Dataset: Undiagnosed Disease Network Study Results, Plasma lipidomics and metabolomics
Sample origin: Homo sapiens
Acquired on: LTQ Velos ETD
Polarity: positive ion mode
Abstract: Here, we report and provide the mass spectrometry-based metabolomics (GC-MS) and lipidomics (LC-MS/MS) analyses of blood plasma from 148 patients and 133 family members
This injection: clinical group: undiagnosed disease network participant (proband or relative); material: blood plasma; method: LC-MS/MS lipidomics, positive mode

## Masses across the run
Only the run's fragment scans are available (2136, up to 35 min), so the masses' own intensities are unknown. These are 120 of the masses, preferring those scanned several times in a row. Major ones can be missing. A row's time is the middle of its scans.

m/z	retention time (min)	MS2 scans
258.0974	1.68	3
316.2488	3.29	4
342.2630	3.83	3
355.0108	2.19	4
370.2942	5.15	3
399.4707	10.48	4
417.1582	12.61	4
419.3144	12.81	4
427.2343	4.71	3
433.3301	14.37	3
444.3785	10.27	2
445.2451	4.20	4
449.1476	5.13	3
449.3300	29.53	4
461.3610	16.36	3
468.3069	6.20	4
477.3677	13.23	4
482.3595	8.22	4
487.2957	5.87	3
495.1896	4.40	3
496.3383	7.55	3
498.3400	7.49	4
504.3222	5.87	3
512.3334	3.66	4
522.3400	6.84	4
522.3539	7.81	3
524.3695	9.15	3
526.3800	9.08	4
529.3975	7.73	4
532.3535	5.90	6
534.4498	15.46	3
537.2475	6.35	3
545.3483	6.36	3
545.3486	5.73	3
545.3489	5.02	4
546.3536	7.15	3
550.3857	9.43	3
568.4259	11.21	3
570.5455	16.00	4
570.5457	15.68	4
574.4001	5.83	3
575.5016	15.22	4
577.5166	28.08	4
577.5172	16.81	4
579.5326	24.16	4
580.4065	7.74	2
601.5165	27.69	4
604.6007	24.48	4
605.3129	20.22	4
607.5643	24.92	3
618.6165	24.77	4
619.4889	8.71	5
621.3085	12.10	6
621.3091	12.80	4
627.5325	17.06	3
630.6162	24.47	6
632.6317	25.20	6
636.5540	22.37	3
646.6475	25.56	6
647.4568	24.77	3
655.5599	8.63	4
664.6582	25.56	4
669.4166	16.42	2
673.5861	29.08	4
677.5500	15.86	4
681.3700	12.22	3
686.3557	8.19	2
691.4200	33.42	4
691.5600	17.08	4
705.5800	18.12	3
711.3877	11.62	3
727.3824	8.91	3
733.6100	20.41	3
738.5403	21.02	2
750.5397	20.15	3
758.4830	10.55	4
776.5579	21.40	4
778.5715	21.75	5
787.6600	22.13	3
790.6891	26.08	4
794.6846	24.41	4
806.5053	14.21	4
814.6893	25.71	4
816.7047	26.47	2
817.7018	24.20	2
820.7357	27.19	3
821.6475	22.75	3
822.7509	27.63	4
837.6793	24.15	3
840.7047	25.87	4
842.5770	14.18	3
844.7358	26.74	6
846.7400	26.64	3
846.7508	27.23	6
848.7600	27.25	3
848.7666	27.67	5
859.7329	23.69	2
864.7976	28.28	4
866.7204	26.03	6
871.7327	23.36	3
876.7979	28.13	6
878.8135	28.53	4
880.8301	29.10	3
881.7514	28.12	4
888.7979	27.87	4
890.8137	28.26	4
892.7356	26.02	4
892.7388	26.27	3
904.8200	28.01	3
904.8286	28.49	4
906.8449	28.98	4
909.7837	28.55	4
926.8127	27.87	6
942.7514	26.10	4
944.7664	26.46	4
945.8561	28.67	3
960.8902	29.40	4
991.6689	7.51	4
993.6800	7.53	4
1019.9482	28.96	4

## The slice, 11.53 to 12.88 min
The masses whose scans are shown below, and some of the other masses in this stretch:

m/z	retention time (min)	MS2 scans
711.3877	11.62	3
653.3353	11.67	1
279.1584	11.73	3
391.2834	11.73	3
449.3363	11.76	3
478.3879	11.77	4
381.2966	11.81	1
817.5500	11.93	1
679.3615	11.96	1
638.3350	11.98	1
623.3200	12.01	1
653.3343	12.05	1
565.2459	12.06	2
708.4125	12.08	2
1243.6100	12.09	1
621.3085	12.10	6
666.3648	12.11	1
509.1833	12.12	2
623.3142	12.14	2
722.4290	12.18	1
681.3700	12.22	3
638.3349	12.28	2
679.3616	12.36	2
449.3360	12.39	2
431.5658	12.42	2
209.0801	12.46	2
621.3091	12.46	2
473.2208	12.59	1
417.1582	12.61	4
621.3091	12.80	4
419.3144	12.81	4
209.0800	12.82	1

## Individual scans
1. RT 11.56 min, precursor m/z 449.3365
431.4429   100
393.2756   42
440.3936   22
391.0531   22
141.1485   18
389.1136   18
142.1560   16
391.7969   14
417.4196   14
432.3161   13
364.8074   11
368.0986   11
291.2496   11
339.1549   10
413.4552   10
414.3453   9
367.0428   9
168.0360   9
Tentative composition C26H45N2O4+. This scan alone may not settle the call. Some main peaks are unassigned, so the spectrum may be mixed.

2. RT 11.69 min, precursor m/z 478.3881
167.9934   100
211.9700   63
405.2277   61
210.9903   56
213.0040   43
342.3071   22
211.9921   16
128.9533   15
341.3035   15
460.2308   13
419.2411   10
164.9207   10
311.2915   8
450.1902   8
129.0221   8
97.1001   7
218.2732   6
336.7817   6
Tentative composition C29H52NO4+. This scan alone may not settle the call. Some main peaks are unassigned, so the spectrum may be mixed.

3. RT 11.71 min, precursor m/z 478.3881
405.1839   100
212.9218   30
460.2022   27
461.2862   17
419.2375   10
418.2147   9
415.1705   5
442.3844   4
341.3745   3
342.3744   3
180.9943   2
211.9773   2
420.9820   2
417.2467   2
Tentative composition C29H52NO4+. This scan alone may not settle the call. Some main peaks are unassigned, so the spectrum may be mixed.

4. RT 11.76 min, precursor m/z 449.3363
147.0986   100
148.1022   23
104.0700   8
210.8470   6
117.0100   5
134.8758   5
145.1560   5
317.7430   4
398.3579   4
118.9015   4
Tentative composition C26H45N2O4+. This scan alone may not settle the call. Some main peaks are unassigned, so the spectrum may be mixed.

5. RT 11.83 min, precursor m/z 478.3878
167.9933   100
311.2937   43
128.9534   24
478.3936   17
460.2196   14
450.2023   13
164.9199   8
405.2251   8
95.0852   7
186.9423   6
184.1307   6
Tentative composition C29H52NO4+. This scan alone may not settle the call.

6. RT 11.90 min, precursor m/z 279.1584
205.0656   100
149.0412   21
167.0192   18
Composition C16H23O4+; not identified further. This scan alone may not settle the call. Some main peaks are unassigned, so the spectrum may be mixed.

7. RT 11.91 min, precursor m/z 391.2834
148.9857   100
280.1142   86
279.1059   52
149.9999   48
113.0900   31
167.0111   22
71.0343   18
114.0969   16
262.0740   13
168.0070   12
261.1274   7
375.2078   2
Tentative composition C24H39O4+. This scan alone may not settle the call. Some main peaks are unassigned, so the spectrum may be mixed.

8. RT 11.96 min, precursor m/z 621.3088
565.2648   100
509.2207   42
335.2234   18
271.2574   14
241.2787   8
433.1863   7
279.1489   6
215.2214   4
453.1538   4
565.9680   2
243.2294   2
Composition C33H51O7P2+; not identified further. This scan alone may not settle the call.

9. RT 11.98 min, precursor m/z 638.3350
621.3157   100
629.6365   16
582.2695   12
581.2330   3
Tentative composition C33H54NO7P2+. Another ion of the same compound would help confirm this.

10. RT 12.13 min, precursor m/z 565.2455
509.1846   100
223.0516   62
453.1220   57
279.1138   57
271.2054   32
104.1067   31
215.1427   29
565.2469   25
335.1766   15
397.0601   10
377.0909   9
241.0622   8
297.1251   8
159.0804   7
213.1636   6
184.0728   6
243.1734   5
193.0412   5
Tentative composition C29H43O7P2+.
Fragment ions: m/z 565.2469 precursor | m/z 509.1846 C25H35O7P2+ loss of C4H8 | m/z 453.1220 C21H27O7P2+ | m/z 397.0601 C17H19O7P2+ | m/z 377.0909 C15H23O7P2+ | m/z 335.1766 C19H28O3P+ | m/z 297.1251 C15H22O4P+ | m/z 279.1138 C15H20O3P+ | m/z 271.2054 C19H27O+ | m/z 243.1734 C17H23O+ | m/z 241.0622 C11H14O4P+ | m/z 223.0516 C11H12O3P+ | m/z 215.1427 C15H19O+ | m/z 213.1636 C16H21+ | m/z 159.0804 C11H11O+

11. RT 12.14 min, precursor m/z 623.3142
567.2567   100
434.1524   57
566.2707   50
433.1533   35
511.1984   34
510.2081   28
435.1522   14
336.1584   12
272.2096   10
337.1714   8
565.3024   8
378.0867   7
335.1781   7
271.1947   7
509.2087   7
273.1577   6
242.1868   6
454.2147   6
Tentative composition C33H51O7P2+. What was isolated is the M+2 isotope of that ion.

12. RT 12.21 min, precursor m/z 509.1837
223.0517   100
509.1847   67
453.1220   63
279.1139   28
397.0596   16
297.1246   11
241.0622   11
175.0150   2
Reads as metal adduct ion.

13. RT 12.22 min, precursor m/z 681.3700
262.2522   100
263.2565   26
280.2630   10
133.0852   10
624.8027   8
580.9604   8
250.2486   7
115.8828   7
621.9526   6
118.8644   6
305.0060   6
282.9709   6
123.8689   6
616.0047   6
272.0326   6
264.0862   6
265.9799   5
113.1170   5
Formula candidates: C36H54N2NaO9+, score 0.11.

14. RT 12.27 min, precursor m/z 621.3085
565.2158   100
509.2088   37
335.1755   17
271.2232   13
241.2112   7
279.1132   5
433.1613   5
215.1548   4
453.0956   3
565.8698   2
Composition C33H51O7P2+; not identified further. This scan alone may not settle the call. Some main peaks are unassigned, so the spectrum may be mixed.

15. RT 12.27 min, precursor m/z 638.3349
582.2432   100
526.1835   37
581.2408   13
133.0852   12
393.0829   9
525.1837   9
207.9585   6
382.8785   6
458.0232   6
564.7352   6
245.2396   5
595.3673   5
Tentative composition C33H54NO7P2+. Another ion of the same compound would help confirm this. Some main peaks are unassigned, so the spectrum may be mixed.

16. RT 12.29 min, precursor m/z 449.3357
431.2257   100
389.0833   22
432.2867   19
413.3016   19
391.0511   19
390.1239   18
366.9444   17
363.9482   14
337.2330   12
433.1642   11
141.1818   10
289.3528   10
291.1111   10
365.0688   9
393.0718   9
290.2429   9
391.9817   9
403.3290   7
Tentative composition C26H45N2O4+. This scan alone may not settle the call. Some main peaks are unassigned, so the spectrum may be mixed.

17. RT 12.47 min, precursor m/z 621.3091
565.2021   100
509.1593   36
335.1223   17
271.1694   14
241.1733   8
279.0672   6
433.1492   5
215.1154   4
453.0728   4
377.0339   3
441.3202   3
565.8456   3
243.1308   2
Composition C33H51O7P2+; not identified further. This scan alone may not settle the call. Some main peaks are unassigned, so the spectrum may be mixed.

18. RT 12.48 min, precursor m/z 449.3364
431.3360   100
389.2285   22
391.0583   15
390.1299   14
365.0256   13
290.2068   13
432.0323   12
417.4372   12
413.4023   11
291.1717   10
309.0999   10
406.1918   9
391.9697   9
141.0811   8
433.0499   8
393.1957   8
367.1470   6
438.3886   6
Tentative composition C26H45N2O4+. This scan alone may not settle the call. Some main peaks are unassigned, so the spectrum may be mixed.

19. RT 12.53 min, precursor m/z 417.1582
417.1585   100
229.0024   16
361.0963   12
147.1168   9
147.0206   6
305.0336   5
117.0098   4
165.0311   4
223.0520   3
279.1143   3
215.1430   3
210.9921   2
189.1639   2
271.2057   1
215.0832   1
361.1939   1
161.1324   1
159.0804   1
Ion C19H31O6P2+, likely [M+H]+ of C19H30O6P2; structure open.
Possible structures for C19H30O6P2 [M+H]+ (probability): CC(C)(C)c1ccc(OP2OCC3(COP(O)OC3)CO2)c(C(C)(C)C)c1, p=0.55 | none of these, p=0.45
Fragment ions: m/z 417.1585 precursor | m/z 361.0963 C15H23O6P2+ loss of C4H8 | m/z 305.0336 C11H15O6P2+ | m/z 279.1143 C15H20O3P+ | m/z 229.0024 C5H11O6P2+ | m/z 223.0520 C11H12O3P+ | m/z 215.1430 C15H19O+ | m/z 215.0832 C10H16O3P+ | m/z 210.9921 C5H9O5P2+ | m/z 189.1639 C14H21+ | m/z 161.1324 C12H17+ | m/z 159.0804 C11H11O+ | m/z 147.1168 C11H15+ | m/z 147.0206 C5H8O3P+

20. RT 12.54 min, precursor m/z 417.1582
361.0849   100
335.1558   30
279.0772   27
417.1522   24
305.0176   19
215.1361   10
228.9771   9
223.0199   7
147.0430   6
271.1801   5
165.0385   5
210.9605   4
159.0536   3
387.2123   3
Tentative composition C19H31O6P2+. This scan alone may not settle the call. Some main peaks are unassigned, so the spectrum may be mixed.

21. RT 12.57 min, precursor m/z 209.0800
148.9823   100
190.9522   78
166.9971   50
Probably not a sample metabolite as such: calcium adduct ion, CaC5H17N2O4+. This scan alone may not settle the call.

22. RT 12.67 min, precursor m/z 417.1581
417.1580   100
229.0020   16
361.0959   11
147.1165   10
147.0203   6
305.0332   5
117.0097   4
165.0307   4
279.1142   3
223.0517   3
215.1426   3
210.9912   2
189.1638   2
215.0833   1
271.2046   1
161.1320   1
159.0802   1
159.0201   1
Ion C19H31O6P2+, likely [M+H]+ of C19H30O6P2; structure open.
Possible structures for C19H30O6P2 [M+H]+ (probability): CC(C)(C)c1ccc(OP2OCC3(COP(O)OC3)CO2)c(C(C)(C)C)c1, p=0.55 | none of these, p=0.45
Fragment ions: m/z 417.1580 precursor | m/z 361.0959 C15H23O6P2+ loss of C4H8 | m/z 305.0332 C11H15O6P2+ | m/z 279.1142 C15H20O3P+ | m/z 229.0020 C5H11O6P2+ | m/z 223.0517 C11H12O3P+ | m/z 215.1426 C15H19O+ | m/z 215.0833 C10H16O3P+ | m/z 210.9912 C5H9O5P2+ | m/z 189.1638 C14H21+ | m/z 161.1320 C12H17+ | m/z 159.0802 C11H11O+ | m/z 159.0201 C6H8O3P+ | m/z 147.1165 C11H15+ | m/z 147.0203 C5H8O3P+

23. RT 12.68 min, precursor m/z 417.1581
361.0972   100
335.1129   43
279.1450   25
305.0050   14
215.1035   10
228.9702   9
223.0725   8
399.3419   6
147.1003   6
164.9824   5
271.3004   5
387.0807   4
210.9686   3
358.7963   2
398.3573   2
[M+H]+ of C19H30O6P2; best candidate, uncertain: CC(C)(C)c1ccc(OP2OCC3(COP(O)OC3)CO2)c(C(C)(C)C)c1. This scan alone may not settle the call.
Possible structures for C19H30O6P2 [M+H]+ (probability): CC(C)(C)c1ccc(OP2OCC3(COP(O)OC3)CO2)c(C(C)(C)C)c1, p=0.53 | none of these, p=0.47
Fragment ions: m/z 361.0972 C15H23O6P2+ loss of C4H8 | m/z 147.1003 C7H15O3+

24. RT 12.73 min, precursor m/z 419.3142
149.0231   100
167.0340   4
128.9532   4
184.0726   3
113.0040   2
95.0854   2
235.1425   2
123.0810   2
Ion C26H43O4+, likely [M+H]+ of C26H42O4; structure open. Class: Benzene and substituted derivatives.
Possible structures for C26H42O4 [M+H]+ (probability): Diisononyl phthalate, CC(C)CCCCCCOC(=O)c1ccccc1C(=O)OCCCCCCC(C)C, p=0.13 | Dinonyl phthalate, CCCCCCCCCOC(=O)c1ccccc1C(=O)OCCCCCCCCC, p=0.07 | CCCCC(C)COC(=O)c1ccccc1C(=O)OCCC(C)CC(C)CCCC, p=0.07 | Octyl decyl phthalate, CCCCCCCCCCOC(=O)c1ccccc1C(=O)OCCCCCCCC, p=0.07 | 1-O-heptyl 2-O-(9-methyldecyl) benzene-1,2-dicarboxylate, CCCCCCCOC(=O)c1ccccc1C(=O)OCCCCCCCCC(C)C, p=0.05 | none of these, p=0.61
Fragment ions: m/z 167.0340 C8H7O4+ | m/z 149.0231 C8H5O3+

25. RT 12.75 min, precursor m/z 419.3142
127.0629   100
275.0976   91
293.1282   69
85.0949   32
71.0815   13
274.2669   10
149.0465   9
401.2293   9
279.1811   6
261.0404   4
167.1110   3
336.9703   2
Composition C26H43O4+; not identified further. This scan alone may not settle the call. Some main peaks are unassigned, so the spectrum may be mixed.

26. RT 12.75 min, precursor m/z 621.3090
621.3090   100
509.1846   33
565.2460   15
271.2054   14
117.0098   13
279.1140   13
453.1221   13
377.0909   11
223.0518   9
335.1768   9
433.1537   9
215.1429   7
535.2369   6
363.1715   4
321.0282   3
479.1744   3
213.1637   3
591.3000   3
[M+H]+ of C33H50O7P2; best candidate, uncertain: CC(C)(C)c1ccc(OP2OCC3(CO2)COP(=O)(Oc2ccc(C(C)(C)C)cc2C(C)(C)C)OC3)c(C(C)(C)C)c1.
Possible structures for C33H50O7P2 [M+H]+ (probability): CC(C)(C)c1ccc(OP2OCC3(CO2)COP(=O)(Oc2ccc(C(C)(C)C)cc2C(C)(C)C)OC3)c(C(C)(C)C)c1, p=0.55 | none of these, p=0.45
Fragment ions: m/z 621.3090 precursor | m/z 591.3000 C32H49O6P2+ loss of CH2O | m/z 565.2460 C29H43O7P2+ loss of C4H8 | m/z 535.2369 C28H41O6P2+ loss of C5H10O | m/z 509.1846 C25H35O7P2+ | m/z 479.1744 C24H33O6P2+ | m/z 453.1221 C21H27O7P2+ | m/z 433.1537 C19H31O7P2+ | m/z 377.0909 C15H23O7P2+ | m/z 363.1715 C20H28O4P+ | m/z 335.1768 C19H28O3P+ | m/z 321.0282 C11H15O7P2+ | m/z 279.1140 C15H20O3P+ | m/z 271.2054 C19H27O+ | m/z 223.0518 C11H12O3P+ | m/z 215.1429 C15H19O+ | m/z 213.1637 C16H21+

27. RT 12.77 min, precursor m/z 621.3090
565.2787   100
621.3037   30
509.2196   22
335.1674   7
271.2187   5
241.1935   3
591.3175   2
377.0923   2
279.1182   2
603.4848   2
Composition C33H51O7P2+; not identified further. This scan alone may not settle the call.

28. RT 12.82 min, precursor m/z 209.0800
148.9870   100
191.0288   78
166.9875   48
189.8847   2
Composition C11H13O4+; not identified further. This scan alone may not settle the call. Some main peaks are unassigned, so the spectrum may be mixed.

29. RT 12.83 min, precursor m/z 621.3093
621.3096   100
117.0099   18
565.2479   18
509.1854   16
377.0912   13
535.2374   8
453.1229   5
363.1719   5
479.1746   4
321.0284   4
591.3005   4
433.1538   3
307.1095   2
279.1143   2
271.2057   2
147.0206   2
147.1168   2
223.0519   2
Ion C33H51O7P2+, likely [M+H]+ of C33H50O7P2; structure open. This scan alone may not settle the call.
Possible structures for C33H50O7P2 [M+H]+ (probability): CC(C)(C)c1ccc(OP2OCC3(CO2)COP(=O)(Oc2ccc(C(C)(C)C)cc2C(C)(C)C)OC3)c(C(C)(C)C)c1, p=0.29 | CC(C)(C)c1ccc(OP2(=O)OCC3(CO2)COP(=O)(c2ccc(C(C)(C)C)cc2C(C)(C)C)OC3)c(C(C)(C)C)c1 (in silico), p=0.03 | none of these, p=0.68
Fragment ions: m/z 621.3096 precursor | m/z 591.3005 C32H49O6P2+ loss of CH2O | m/z 565.2479 C29H43O7P2+ loss of C4H8 | m/z 535.2374 C28H41O6P2+ loss of C5H10O | m/z 509.1854 C25H35O7P2+ | m/z 479.1746 C24H33O6P2+ | m/z 453.1229 C21H27O7P2+ | m/z 433.1538 C19H31O7P2+ | m/z 377.0912 C15H23O7P2+ | m/z 363.1719 C20H28O4P+ | m/z 321.0284 C11H15O7P2+ | m/z 307.1095 C16H20O4P+ | m/z 279.1143 C15H20O3P+ | m/z 271.2057 C19H27O+ | m/z 223.0519 C11H12O3P+ | m/z 147.1168 C11H15+ | m/z 147.0206 C5H8O3P+

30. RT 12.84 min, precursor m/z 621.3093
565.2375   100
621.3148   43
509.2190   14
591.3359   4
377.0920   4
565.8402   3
Composition C33H51O7P2+; not identified further. This scan alone may not settle the call. Some main peaks are unassigned, so the spectrum may be mixed.

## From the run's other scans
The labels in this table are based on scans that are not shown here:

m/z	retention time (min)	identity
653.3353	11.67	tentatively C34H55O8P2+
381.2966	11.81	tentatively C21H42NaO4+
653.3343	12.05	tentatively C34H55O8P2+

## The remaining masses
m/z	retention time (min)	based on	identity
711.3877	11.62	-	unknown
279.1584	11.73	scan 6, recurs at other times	probably C16H23O4+ (the spectrum may be mixed) (perhaps background, or a peak's tail)
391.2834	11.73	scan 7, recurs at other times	tentatively C24H39O4+ (the spectrum may be mixed) (perhaps background, or a peak's tail)
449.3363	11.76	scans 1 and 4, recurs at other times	tentatively C26H45N2O4+ (the spectrum may be mixed) (perhaps background, or a peak's tail)
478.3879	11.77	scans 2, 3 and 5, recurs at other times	tentatively C29H52NO4+ (the spectrum may be mixed) (perhaps background, or a peak's tail)
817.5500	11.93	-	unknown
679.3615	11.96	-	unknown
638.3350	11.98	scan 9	tentatively C33H54NO7P2+
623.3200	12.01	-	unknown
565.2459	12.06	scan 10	tentatively C29H43O7P2+
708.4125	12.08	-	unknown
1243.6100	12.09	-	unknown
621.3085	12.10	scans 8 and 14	probably C33H51O7P2+
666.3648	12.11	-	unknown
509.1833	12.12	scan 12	probably a metal adduct ion
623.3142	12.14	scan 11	perhaps an isotope peak of C33H51O7P2+
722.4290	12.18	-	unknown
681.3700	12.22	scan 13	unknown
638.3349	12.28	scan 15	tentatively C33H54NO7P2+ (the spectrum may be mixed)
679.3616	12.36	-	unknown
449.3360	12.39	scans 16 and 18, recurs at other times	tentatively C26H45N2O4+ (the spectrum may be mixed) (perhaps background, or a peak's tail)
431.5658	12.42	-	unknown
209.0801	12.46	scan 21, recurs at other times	probably a calcium adduct ion (perhaps background, or a peak's tail)
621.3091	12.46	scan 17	probably C33H51O7P2+ (the spectrum may be mixed)
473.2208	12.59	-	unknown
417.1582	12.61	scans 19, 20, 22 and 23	tentatively CC(C)(C)c1ccc(OP2OCC3(COP(O)OC3)CO2)c(C(C)(C)C)c1, C19H30O6P2 [M+H]+, usually a lab contaminant
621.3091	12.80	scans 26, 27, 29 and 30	tentatively CC(C)(C)c1ccc(OP2OCC3(CO2)COP(=O)(Oc2ccc(C(C)(C)C)cc2C(C)(C)C)OC3)c(C(C)(C)C)c1, C33H50O7P2 [M+H]+, usually a lab contaminant
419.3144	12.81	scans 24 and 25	probably C26H42O4 [M+H]+
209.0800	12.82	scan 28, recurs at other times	probably C11H13O4+ (the spectrum may be mixed) (perhaps background, or a peak's tail)